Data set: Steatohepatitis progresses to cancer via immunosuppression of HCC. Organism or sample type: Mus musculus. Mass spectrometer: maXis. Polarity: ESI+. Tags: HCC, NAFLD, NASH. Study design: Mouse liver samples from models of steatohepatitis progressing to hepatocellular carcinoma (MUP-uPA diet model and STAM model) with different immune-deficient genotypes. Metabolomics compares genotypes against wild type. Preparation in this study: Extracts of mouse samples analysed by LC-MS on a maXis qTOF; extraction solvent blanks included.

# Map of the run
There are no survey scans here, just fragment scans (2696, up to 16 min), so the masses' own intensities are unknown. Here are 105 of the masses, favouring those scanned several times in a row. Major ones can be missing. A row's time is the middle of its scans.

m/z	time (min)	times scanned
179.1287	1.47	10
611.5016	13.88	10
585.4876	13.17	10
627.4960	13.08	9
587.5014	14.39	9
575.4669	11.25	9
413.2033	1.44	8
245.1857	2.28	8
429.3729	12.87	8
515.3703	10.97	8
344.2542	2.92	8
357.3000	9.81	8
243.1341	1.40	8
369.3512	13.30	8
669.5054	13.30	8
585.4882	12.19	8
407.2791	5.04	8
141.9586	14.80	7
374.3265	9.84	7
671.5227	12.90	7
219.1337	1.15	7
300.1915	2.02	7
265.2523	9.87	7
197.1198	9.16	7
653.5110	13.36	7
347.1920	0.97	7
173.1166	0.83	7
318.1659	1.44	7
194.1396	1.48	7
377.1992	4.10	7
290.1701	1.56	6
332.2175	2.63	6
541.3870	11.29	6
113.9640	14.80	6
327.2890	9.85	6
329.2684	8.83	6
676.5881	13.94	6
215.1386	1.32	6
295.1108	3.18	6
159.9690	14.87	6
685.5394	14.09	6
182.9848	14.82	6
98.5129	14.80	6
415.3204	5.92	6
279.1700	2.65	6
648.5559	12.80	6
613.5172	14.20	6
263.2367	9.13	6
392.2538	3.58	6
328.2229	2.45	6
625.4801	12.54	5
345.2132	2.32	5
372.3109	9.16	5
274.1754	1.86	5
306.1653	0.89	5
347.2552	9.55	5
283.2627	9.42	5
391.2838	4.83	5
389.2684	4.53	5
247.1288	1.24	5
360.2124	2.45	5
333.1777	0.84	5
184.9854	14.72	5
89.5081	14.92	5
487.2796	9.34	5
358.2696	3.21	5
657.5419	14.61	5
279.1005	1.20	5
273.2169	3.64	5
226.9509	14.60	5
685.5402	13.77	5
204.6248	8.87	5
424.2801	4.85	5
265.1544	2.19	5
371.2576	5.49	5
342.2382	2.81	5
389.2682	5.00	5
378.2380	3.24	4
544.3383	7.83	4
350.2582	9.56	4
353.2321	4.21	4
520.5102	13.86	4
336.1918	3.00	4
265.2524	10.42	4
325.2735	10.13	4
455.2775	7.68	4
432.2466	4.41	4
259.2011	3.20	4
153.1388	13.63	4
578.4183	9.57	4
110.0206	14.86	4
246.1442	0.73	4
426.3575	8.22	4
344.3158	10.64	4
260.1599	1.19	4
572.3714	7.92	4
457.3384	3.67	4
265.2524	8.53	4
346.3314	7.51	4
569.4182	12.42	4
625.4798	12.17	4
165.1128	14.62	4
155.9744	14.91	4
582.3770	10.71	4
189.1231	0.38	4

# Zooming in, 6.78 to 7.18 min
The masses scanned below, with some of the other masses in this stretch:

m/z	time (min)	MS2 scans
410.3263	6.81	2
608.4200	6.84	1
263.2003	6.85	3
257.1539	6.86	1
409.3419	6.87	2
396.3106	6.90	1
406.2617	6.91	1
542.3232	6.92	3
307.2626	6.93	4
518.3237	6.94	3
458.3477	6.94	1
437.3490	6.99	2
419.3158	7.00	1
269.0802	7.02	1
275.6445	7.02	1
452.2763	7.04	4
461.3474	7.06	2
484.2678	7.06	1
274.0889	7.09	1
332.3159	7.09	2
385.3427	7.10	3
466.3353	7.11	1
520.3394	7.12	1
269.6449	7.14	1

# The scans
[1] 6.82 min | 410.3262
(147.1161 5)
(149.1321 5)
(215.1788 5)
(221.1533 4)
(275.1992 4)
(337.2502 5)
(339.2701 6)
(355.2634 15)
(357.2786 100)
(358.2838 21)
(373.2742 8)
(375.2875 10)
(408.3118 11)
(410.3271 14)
[M+NH4]+ of C24H40O4; probably ChenoDeoxyCholic acid, CC(CCC(=O)O)C1CCC2C3C(O)CC4CC(O)CCC4(C)C3CCC12C or a near isomer. Estimated probability 0.84.
Peak formulas, by exact mass: 147.1161 = C11H15+ | 149.1321 = C11H17+ | 215.1788 = C16H23+ | 221.1533 = C14H21O2+ | 339.2701 = C24H35O+ | 357.2786 = C24H37O2+ | 410.3271 = C24H44NO4+ (precursor)

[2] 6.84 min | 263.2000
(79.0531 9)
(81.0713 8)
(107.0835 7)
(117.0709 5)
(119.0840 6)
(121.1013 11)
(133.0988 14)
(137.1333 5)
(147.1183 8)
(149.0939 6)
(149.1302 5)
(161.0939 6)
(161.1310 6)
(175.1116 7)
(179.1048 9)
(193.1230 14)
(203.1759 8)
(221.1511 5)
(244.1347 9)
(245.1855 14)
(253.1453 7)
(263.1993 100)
The ion is C17H27O2+.

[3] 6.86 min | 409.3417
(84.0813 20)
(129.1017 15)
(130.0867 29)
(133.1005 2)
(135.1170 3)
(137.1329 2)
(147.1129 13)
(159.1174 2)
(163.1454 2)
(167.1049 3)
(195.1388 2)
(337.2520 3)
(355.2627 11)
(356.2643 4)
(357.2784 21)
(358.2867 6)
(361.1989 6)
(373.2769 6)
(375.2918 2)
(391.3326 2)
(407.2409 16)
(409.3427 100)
A weak lead: FA 18:2 amide of lysine, C24H44N2O3, [M+H]+. Estimated probability 0.70.
Peak formulas, by exact mass: 84.0813 = C5H10N+ | 129.1017 = C6H13N2O+ | 130.0867 = C6H12NO2+ | 133.1005 = C10H13+ | 135.1170 = C10H15+ | 137.1329 = C10H17+ | 147.1129 = C6H15N2O2+ | 159.1174 = C12H15+ | 195.1388 = C12H19O2+ | 358.2867 = C24H38O2+• | 391.3326 = C24H43N2O2+ | 409.3427 = C24H45N2O3+ (precursor)

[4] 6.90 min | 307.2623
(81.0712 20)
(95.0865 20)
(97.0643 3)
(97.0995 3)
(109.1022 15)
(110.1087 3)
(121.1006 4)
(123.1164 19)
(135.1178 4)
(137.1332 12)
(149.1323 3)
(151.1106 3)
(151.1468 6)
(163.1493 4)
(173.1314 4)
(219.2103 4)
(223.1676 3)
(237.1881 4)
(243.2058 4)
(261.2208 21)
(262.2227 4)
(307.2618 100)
The ion is C20H35O2+. This scan alone may not settle the call. Estimated probability 0.97.
Peak formulas, by exact mass: 95.0865 = C7H11+ | 97.0643 = C6H9O+ | 109.1022 = C8H13+ | 121.1006 = C9H13+ | 123.1164 = C9H15+ | 135.1178 = C10H15+ | 137.1332 = C10H17+ | 149.1323 = C11H17+ | 219.2103 = C16H27+ | 261.2208 = C18H29O+ | 307.2618 = C20H35O2+ (precursor)

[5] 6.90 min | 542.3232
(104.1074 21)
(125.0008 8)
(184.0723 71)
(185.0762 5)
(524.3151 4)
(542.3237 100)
Level 3: LPC 20:5 | C28H48NO7P | [M+H]+.
Peak formulas, by exact mass: 104.1074 = C5H14NO+ | 125.0008 = C2H6O4P+ | 524.3151 = C28H47NO6P+ | 542.3237 = C28H49NO7P+ (precursor)

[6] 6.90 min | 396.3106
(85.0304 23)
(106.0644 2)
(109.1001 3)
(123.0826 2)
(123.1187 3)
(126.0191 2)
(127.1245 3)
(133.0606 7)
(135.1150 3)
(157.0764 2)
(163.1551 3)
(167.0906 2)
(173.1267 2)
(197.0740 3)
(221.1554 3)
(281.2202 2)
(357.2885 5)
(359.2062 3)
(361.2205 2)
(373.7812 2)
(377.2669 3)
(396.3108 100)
Ion formula probably C23H42NO4+.

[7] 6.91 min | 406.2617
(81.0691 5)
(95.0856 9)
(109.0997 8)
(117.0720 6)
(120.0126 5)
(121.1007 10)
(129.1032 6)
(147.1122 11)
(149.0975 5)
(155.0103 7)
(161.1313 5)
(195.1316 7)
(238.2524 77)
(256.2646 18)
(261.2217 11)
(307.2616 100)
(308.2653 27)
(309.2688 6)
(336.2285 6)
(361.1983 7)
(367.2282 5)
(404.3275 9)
Ion formula probably C20H40NO5S+. This scan alone may not settle the call.

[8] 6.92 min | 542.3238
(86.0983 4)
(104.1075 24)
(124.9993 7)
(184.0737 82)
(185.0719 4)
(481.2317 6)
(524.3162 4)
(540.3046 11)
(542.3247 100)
Lipid: LPC 20:5 (C28H48NO7P, [M+H]+).
Peak formulas, by exact mass: 104.1075 = C5H14NO+ | 124.9993 = C2H6O4P+ | 184.0737 = C5H15NO4P+ | 524.3162 = C28H47NO6P+ | 542.3247 = C28H49NO7P+ (precursor)

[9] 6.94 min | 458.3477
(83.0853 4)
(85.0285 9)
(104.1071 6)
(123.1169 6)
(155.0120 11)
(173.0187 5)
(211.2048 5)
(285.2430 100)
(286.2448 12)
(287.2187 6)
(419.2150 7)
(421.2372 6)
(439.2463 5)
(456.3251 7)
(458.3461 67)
Ion formula probably C25H48NO6+. This scan alone may not settle the call. Estimated probability 0.76.
Peak formulas, by exact mass: 83.0853 = C6H11+ | 85.0285 = C4H5O2+ | 104.1071 = C5H14NO+ | 123.1169 = C9H15+ | 285.2430 = C17H33O3+ | 458.3461 = C25H48NO6+ (precursor)

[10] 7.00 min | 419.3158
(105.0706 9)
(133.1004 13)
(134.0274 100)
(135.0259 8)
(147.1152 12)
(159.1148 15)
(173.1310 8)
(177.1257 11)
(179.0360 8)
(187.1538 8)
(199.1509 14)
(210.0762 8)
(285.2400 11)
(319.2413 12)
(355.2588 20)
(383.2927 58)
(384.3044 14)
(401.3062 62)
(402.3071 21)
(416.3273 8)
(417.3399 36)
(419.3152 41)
The ion is C26H43O4+. This scan alone may not settle the call.

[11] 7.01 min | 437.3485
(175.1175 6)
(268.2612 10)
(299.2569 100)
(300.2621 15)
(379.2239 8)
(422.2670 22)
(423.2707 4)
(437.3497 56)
Ion C24H45N4O3+, likely [M+H]+ of C24H44N4O3; structure open. This scan alone may not settle the call. Estimated probability 0.71.

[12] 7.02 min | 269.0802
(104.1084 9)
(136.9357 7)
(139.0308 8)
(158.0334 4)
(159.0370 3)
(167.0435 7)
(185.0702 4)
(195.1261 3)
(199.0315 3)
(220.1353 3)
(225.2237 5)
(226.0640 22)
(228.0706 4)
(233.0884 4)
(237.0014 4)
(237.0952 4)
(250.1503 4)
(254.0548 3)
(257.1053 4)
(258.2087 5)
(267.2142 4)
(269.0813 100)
Unassigned.

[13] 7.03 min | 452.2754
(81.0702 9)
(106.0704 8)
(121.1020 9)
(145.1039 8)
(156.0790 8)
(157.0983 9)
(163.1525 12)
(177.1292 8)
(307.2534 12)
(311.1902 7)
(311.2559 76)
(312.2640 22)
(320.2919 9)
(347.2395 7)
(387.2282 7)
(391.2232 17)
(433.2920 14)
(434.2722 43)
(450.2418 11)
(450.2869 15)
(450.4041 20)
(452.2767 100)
Ion formula probably C21H43NO7P+. This scan alone may not settle the call.

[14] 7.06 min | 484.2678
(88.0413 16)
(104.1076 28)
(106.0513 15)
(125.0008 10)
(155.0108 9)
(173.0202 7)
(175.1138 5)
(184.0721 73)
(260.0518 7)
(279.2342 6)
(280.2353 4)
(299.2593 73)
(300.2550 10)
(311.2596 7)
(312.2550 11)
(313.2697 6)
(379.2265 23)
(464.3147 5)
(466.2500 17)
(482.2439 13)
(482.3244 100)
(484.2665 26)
Ion formula probably C21H43NO9P+. This scan alone may not settle the call.

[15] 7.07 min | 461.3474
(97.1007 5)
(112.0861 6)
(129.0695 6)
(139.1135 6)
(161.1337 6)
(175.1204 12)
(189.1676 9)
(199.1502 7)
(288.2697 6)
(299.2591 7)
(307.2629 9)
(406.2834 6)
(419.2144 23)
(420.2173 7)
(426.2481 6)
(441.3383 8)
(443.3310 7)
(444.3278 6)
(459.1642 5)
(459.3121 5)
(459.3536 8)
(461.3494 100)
Fragments with one fitting formula: 129.0695 C10H9+, 97.1007 C7H13+.

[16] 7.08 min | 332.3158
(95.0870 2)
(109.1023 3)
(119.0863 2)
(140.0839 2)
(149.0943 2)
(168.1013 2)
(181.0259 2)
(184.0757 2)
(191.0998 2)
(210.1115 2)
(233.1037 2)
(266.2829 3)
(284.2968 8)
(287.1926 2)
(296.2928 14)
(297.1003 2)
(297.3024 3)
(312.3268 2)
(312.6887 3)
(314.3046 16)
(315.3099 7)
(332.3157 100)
Ion formula probably C19H42NO3+.

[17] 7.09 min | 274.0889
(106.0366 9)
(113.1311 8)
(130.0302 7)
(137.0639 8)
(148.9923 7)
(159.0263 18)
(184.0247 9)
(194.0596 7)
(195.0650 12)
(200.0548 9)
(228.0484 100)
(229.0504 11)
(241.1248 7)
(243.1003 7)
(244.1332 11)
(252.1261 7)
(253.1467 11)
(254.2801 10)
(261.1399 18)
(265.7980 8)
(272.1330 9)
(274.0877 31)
Losses from the precursor: C2H6O to 228.0484. Ranked ion formulas (unconfirmed): C15H16NO2S+ 0.16.

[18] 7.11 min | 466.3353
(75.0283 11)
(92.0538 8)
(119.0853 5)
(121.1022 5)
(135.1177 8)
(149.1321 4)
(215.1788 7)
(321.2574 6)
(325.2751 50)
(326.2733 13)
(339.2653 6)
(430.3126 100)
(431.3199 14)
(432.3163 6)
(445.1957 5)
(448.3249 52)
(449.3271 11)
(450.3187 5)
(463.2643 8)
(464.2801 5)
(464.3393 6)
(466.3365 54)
[M+H]+ of C27H47NO3S; a weak lead is CSCCNC(=O)CCC(C)C1CCC2C3CCC4CC(O)CCC4(C)C3CC(O)C12C or something close to it. Estimated probability 0.52.
Peak formulas, by exact mass: 92.0538 = C3H10NS+ | 119.0853 = C9H11+ | 121.1022 = C9H13+ | 135.1177 = C10H15+ | 149.1321 = C11H17+ | 215.1788 = C16H23+ | 321.2574 = C24H33+ | 325.2751 = C20H37O3+ | 430.3126 = C27H44NOS+ | 448.3249 = C27H46NO2S+ | 466.3365 = C27H48NO3S+ (precursor)
Ranked candidates for C27H47NO3S [M+H]+: CSCCNC(=O)CCC(C)C1CCC2C3CCC4CC(O)CCC4(C)C3CC(O)C12C (0.41) | CSCCNC(=O)CCC(C)C1CCC2C3C(O)CC4CC(O)CCC4(C)C3CCC12C (0.21) | something else (0.38)

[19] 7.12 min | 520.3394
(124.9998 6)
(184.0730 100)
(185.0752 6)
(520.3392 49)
Probably LPC 18:2, C26H50NO7P, as [M+H]+. Estimated probability 0.84.
Peak formulas, by exact mass: 124.9998 = C2H6O4P+ | 184.0730 = C5H15NO4P+ | 520.3392 = C26H51NO7P+ (precursor)

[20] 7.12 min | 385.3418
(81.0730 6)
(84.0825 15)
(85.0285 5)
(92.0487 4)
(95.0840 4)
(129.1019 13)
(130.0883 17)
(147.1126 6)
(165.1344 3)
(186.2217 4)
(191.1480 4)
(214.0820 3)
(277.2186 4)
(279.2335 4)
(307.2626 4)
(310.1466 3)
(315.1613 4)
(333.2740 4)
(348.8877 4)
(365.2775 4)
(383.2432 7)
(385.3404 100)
Fragments with one fitting formula: 147.1126 C6H15N2O2+, 85.0285 C4H5O2+.

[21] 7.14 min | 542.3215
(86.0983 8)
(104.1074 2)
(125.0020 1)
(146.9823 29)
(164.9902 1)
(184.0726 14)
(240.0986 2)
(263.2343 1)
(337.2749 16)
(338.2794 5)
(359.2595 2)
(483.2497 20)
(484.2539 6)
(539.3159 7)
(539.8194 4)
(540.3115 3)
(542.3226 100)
Ion C26H50NNaO7P+, likely [M+Na]+ of C26H50NO7P; structure open. Estimated probability 0.96. Class: Glycerophospholipids.
Peak formulas, by exact mass: 104.1074 = C5H14NO+ | 146.9823 = C2H5NaO4P+ | 263.2343 = C16H32NaO+ | 337.2749 = C21H37O3+ | 359.2595 = C23H35O3+ | 483.2497 = C23H41NaO7P+ | 542.3226 = C26H50NNaO7P+ (precursor)

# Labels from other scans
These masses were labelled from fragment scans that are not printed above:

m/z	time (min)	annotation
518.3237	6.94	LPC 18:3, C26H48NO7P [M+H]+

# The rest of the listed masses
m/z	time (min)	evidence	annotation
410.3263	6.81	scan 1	likely ChenoDeoxyCholic acid or an isomer, C24H40O4 [M+NH4]+
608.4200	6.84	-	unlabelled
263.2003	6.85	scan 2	probably C17H27O2+
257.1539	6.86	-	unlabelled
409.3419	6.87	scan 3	tentatively FA 18:2 amide of lysine, C24H44N2O3 [M+H]+
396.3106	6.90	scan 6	tentatively C23H42NO4+
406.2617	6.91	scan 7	tentatively C20H40NO5S+
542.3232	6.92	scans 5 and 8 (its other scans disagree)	LPC 20:5, C28H48NO7P [M+H]+
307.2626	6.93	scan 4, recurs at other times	probably C20H35O2+ (perhaps background, or a peak's tail)
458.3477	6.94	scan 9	tentatively C25H48NO6+
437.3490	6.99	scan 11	probably C24H44N4O3 [M+H]+
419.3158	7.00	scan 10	probably C26H43O4+
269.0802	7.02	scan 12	unlabelled
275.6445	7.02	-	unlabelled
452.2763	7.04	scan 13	tentatively C21H43NO7P+
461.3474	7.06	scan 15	unlabelled
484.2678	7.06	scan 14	tentatively C21H43NO9P+
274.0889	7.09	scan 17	unlabelled
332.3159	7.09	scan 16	tentatively C19H42NO3+
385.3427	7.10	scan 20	unlabelled
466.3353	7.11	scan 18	tentatively CSCCNC(=O)CCC(C)C1CCC2C3CCC4CC(O)CCC4(C)C3CC(O)C12C or an isomer, C27H47NO3S [M+H]+
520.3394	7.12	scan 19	likely LPC 18:2, C26H50NO7P [M+H]+
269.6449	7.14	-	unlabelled